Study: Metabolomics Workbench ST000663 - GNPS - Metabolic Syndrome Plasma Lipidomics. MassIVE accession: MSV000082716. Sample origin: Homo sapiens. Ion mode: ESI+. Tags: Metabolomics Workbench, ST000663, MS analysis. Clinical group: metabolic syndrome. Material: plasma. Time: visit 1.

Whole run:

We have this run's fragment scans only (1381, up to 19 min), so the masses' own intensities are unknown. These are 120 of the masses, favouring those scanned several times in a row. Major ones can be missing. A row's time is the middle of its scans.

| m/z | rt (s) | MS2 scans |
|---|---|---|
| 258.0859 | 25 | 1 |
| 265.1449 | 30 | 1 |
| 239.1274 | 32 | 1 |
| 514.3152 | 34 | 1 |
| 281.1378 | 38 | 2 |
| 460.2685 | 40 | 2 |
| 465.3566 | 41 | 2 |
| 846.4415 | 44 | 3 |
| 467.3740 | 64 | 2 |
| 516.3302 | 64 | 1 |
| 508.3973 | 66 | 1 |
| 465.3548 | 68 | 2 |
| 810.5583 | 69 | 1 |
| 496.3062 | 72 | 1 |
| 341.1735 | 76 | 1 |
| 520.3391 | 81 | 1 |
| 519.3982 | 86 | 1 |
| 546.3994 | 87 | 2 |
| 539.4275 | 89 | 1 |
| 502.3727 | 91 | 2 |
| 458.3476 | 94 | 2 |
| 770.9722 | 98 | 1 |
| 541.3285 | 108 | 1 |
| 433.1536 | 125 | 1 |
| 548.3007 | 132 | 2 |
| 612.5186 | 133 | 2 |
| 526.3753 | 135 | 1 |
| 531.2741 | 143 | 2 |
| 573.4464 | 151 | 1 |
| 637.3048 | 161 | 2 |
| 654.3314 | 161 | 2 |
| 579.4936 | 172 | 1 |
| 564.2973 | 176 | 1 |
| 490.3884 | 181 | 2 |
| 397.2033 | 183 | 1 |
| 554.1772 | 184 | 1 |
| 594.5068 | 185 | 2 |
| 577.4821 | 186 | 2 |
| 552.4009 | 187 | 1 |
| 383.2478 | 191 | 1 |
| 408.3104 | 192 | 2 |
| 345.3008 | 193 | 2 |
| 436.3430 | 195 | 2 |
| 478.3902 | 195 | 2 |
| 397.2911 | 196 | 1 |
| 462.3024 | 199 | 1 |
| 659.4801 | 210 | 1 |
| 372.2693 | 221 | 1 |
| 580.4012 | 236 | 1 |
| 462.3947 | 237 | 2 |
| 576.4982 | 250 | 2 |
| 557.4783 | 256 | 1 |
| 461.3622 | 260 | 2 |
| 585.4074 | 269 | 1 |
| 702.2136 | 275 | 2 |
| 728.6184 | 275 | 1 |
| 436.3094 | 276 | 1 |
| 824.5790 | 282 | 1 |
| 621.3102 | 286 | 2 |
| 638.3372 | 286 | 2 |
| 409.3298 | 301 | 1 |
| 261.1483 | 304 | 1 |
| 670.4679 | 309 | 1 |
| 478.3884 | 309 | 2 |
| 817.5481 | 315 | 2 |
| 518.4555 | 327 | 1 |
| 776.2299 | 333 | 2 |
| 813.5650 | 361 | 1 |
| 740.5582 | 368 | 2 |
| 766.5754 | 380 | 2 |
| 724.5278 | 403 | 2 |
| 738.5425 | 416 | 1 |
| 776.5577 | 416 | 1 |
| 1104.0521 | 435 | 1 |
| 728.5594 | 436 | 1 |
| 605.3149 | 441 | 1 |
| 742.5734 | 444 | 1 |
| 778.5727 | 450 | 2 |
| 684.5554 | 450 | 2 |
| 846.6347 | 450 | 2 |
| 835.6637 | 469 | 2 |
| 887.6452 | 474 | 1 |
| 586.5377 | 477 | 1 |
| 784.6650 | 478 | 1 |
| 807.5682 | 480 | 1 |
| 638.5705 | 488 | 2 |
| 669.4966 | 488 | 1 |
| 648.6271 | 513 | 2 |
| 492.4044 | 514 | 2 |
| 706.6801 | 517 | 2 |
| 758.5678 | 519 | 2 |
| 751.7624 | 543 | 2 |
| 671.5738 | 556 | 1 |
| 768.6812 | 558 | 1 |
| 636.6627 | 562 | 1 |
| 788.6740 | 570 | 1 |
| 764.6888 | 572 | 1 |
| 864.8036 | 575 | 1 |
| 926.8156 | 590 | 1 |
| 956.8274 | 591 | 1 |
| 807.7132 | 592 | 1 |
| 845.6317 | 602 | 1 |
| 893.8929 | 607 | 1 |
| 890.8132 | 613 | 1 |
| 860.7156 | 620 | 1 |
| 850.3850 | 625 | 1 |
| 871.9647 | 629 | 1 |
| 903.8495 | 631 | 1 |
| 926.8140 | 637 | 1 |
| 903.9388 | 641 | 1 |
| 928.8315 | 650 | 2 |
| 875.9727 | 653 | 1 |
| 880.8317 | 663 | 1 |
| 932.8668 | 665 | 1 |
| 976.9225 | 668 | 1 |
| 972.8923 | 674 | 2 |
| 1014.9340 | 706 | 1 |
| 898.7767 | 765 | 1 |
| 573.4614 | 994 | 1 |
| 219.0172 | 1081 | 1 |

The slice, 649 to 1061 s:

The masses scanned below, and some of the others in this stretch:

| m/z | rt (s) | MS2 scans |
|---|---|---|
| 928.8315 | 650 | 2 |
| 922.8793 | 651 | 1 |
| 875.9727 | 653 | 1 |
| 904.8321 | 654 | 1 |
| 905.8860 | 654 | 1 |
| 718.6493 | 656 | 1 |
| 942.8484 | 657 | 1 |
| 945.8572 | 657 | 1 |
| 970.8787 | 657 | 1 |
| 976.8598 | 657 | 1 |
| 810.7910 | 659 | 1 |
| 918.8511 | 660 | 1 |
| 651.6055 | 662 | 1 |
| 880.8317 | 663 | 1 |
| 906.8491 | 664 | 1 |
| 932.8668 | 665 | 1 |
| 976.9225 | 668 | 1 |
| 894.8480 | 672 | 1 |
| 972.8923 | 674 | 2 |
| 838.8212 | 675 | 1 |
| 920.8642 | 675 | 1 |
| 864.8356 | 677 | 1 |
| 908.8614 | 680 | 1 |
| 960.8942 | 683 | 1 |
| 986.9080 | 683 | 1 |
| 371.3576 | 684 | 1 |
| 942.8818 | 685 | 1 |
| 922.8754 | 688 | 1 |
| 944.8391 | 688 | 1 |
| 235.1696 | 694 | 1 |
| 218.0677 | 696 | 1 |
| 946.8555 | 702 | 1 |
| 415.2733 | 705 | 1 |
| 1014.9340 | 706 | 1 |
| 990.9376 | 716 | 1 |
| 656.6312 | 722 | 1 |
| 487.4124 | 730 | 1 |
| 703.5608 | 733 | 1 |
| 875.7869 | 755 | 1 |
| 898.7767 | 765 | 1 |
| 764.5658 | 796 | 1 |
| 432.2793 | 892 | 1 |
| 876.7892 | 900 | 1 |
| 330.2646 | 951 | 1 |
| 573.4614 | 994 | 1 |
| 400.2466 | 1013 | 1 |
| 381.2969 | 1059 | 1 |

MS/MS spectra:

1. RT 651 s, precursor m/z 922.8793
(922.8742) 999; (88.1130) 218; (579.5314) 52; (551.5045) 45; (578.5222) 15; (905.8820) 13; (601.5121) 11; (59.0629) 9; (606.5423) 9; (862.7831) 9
The ion is C58H116NO6+. Confidence 0.95. Class: Glycerolipids.
Peaks:
  922.8742 precursor
  579.5314 C37H71O4+
  551.5045 C35H67O4+

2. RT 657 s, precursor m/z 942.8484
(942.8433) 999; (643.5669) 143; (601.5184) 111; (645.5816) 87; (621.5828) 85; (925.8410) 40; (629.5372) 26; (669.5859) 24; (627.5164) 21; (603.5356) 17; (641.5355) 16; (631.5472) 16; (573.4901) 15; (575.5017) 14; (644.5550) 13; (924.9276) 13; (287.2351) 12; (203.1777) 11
The ion is C60H112NO6+. Confidence 0.99. Class: Glycerolipids.
Peaks:
  942.8433 precursor
  925.8410 C60H111NO5+•
  669.5859 C44H77O4+
  645.5816 C42H77O4+
  643.5669 C42H75O4+
  641.5355 C41H71NO4+•
  629.5372 C40H71NO4+•
  621.5828 C40H77O4+
  603.5356 C39H71O4+
  601.5184 C39H69O4+
  575.5017 C37H67O4+
  573.4901 C37H65O4+
  287.2351 C20H31O+

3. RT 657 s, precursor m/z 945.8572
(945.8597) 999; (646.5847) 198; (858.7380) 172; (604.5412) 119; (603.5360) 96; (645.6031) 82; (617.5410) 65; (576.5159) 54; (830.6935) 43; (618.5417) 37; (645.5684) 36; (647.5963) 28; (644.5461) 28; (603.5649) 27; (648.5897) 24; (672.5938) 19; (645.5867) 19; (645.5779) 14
Ion formula probably C59H113N2O6+. Another ion of the same compound would help confirm this. Confidence 0.85.
Peaks:
  945.8597 precursor
  672.5938 C43H78NO4+
  645.6031 C39H81O6+
  645.5867 C42H77O4+
  645.5684 C41H75NO4+•
  644.5461 C40H72N2O4+•
  618.5417 C39H72NO4+
  617.5410 C39H71NO4+•
  603.5649 C35H75N2O5+
  603.5360 C39H71O4+
  576.5159 C33H70NO6+

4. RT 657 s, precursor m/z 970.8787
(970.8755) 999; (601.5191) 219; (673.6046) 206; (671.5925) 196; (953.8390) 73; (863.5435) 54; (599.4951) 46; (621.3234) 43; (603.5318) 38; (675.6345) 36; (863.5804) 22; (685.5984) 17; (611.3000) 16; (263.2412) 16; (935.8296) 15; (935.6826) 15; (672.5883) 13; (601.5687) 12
The ion is C62H116NO6+. Confidence 0.99. Class: Glycerolipids.
Peaks:
  970.8755 precursor
  673.6046 C43H79NO4+•
  672.5883 C43H78NO4+
  671.5925 C44H79O4+
  603.5318 C39H71O4+
  601.5191 C39H69O4+
  599.4951 C38H65NO4+•

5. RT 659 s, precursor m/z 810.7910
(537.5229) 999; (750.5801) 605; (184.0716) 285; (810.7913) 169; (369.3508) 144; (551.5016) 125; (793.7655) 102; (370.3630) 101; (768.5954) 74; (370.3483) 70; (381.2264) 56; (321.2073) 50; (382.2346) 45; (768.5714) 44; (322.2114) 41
Ion formula probably C51H104NO5+.
Peaks:
  810.7913 precursor
  793.7655 C51H101O5+ loss of NH3
  537.5229 C35H69O3+
  370.3483 C26H44N+
  369.3508 C27H45+

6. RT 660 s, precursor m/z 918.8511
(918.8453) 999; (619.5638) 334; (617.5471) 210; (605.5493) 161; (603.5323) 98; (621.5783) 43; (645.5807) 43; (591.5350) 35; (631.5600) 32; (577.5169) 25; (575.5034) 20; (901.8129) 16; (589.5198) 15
[M+NH4]+ of TG 55:2, C58H108O6 (rule-based lipid annotation). Only the total of carbons and double bonds is known.
Peaks:
  918.8453 precursor
  645.5807 C42H77O4+
  621.5783 C40H77O4+
  619.5638 C40H75O4+
  617.5471 C40H73O4+
  605.5493 C39H73O4+
  603.5323 C39H71O4+
  591.5350 C38H71O4+
  589.5198 C38H69O4+
  577.5169 C37H69O4+
  575.5034 C37H67O4+

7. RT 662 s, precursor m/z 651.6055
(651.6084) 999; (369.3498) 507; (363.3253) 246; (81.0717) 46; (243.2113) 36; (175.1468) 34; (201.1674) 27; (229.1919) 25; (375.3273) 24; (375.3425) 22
A weak lead: CE 18:1, C45H78O2, [M+H]+. Confidence 0.59.
Peaks:
  651.6084 precursor
  375.3273 C25H43O2+
  369.3498 C27H45+
  363.3253 C24H43O2+
  243.2113 C18H27+

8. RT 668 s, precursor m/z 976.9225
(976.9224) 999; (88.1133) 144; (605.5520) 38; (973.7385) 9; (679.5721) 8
Ion formula probably C62H122NO6+. A better scan would help confirm this. Confidence 0.71.
Peaks:
  976.9224 precursor
  605.5520 C39H73O4+

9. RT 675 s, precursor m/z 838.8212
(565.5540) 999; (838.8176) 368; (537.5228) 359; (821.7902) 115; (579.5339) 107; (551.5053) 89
Ion formula probably C53H108NO5+.
Peaks:
  838.8176 precursor
  821.7902 C53H105O5+ loss of NH3
  565.5540 C37H73O3+
  537.5228 C35H69O3+

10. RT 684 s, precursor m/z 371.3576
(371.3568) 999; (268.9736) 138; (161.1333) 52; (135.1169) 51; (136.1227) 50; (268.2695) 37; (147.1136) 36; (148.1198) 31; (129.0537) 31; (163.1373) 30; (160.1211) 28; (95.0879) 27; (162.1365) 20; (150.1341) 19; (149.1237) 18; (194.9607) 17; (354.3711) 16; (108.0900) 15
By mass alone: 161.1333 C12H17+, 135.1169 C10H15+. Formula: undetermined. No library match.

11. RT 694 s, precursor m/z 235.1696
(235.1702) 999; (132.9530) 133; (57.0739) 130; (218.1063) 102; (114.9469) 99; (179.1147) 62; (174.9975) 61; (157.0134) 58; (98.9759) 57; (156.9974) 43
Ion formula probably C15H23O2+. A better scan would help confirm this.

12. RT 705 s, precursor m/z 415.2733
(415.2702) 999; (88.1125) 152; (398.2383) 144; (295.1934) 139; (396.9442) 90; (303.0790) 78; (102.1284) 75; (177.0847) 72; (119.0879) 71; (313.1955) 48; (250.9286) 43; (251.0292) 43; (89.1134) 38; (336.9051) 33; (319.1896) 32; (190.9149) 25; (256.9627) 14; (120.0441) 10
By mass alone: 102.1284 C6H16N+, 88.1125 C5H14N+. Candidate ion formulas, none certain: C28H35N2O+ 0.27. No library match.

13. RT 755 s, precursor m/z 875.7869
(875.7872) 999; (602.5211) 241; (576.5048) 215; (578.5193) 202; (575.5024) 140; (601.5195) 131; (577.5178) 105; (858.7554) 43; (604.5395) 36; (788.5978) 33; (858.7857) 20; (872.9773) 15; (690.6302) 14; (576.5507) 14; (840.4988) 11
The ion is C55H104NO6+. What was isolated is the M+1 isotope of that ion.

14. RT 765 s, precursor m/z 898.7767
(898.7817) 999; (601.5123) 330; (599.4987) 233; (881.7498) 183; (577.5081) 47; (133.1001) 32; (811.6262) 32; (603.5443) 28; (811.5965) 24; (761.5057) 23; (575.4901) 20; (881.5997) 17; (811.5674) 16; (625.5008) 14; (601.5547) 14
Ion formula probably C55H105NNaO6+. Another ion of the same compound would help confirm this. Confidence 0.88.
Peaks:
  898.7817 precursor
  601.5123 C37H70NaO4+
  599.4987 C37H68NaO4+
  133.1001 C10H13+

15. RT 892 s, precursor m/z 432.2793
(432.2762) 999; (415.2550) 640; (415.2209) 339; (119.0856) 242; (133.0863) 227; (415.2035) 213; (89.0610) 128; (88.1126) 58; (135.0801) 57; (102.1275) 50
Mass differences fit NH3 to 415.2550. By mass alone: 119.0856 C9H11+, 102.1275 C6H16N+, 88.1126 C5H14N+. Formula: undetermined. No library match.

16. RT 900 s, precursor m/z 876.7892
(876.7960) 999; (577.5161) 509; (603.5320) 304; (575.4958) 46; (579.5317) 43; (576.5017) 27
Ion formula probably C55H104NO6+.

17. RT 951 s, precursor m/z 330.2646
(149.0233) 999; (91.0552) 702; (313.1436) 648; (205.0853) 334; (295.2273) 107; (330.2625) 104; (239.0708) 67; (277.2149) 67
The ion is C18H36NO4+.

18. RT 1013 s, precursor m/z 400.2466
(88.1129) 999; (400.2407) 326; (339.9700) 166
By mass alone: 88.1129 C5H14N+. Candidate ion formulas, none certain: C24H34NO4+ 0.31. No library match.

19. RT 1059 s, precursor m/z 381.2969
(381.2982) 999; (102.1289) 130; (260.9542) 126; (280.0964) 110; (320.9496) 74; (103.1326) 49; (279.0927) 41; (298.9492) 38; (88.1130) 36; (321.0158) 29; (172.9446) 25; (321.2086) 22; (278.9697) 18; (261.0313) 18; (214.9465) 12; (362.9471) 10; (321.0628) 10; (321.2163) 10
By mass alone: 102.1289 C6H16N+, 88.1130 C5H14N+. Formula: undetermined. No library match.

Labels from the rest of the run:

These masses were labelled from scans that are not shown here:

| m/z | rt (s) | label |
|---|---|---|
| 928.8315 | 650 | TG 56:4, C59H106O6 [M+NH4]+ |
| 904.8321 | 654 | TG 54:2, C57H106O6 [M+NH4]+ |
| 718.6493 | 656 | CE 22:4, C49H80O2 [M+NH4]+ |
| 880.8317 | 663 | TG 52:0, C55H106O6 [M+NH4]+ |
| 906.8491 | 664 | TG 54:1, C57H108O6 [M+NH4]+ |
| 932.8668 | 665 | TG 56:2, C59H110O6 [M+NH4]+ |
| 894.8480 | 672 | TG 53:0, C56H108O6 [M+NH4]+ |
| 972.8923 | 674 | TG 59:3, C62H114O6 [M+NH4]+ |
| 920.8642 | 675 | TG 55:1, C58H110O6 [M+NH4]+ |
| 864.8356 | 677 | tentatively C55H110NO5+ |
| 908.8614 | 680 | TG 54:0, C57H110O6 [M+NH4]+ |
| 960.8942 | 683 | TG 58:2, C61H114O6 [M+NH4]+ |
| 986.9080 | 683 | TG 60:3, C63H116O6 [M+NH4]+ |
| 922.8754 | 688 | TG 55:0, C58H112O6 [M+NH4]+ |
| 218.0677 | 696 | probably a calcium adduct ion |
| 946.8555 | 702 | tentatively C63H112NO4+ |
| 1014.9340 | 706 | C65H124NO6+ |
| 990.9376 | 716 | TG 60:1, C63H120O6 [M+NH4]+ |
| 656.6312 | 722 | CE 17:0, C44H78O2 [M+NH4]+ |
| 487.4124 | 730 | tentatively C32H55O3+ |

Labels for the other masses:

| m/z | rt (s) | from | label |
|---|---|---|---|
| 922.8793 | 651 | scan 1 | C58H116NO6+ |
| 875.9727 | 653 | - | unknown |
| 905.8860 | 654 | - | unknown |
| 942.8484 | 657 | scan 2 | C60H112NO6+ |
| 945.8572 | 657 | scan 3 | tentatively C59H113N2O6+ |
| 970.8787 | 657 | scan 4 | C62H116NO6+ |
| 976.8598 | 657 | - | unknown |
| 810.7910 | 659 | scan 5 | tentatively C51H104NO5+ |
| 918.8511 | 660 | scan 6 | TG 55:2, C58H108O6 [M+NH4]+ |
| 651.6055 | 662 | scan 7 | tentatively CE 18:1, C45H78O2 [M+H]+ |
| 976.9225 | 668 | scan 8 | tentatively C62H122NO6+ |
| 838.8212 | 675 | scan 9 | tentatively C53H108NO5+ |
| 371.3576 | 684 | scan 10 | unknown |
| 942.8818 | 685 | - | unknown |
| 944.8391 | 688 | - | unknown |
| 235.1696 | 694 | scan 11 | tentatively C15H23O2+ |
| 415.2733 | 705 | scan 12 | unknown |
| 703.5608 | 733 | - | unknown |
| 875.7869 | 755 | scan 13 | perhaps an isotope peak of C55H104NO6+ |
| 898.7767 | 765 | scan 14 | tentatively C55H105NNaO6+ |
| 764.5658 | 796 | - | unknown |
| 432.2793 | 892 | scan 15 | unknown |
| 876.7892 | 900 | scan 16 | perhaps an isotope peak of C55H104NO6+ |
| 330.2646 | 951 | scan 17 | probably C18H36NO4+ |
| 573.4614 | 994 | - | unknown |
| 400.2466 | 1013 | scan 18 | unknown |
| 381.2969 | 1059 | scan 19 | unknown |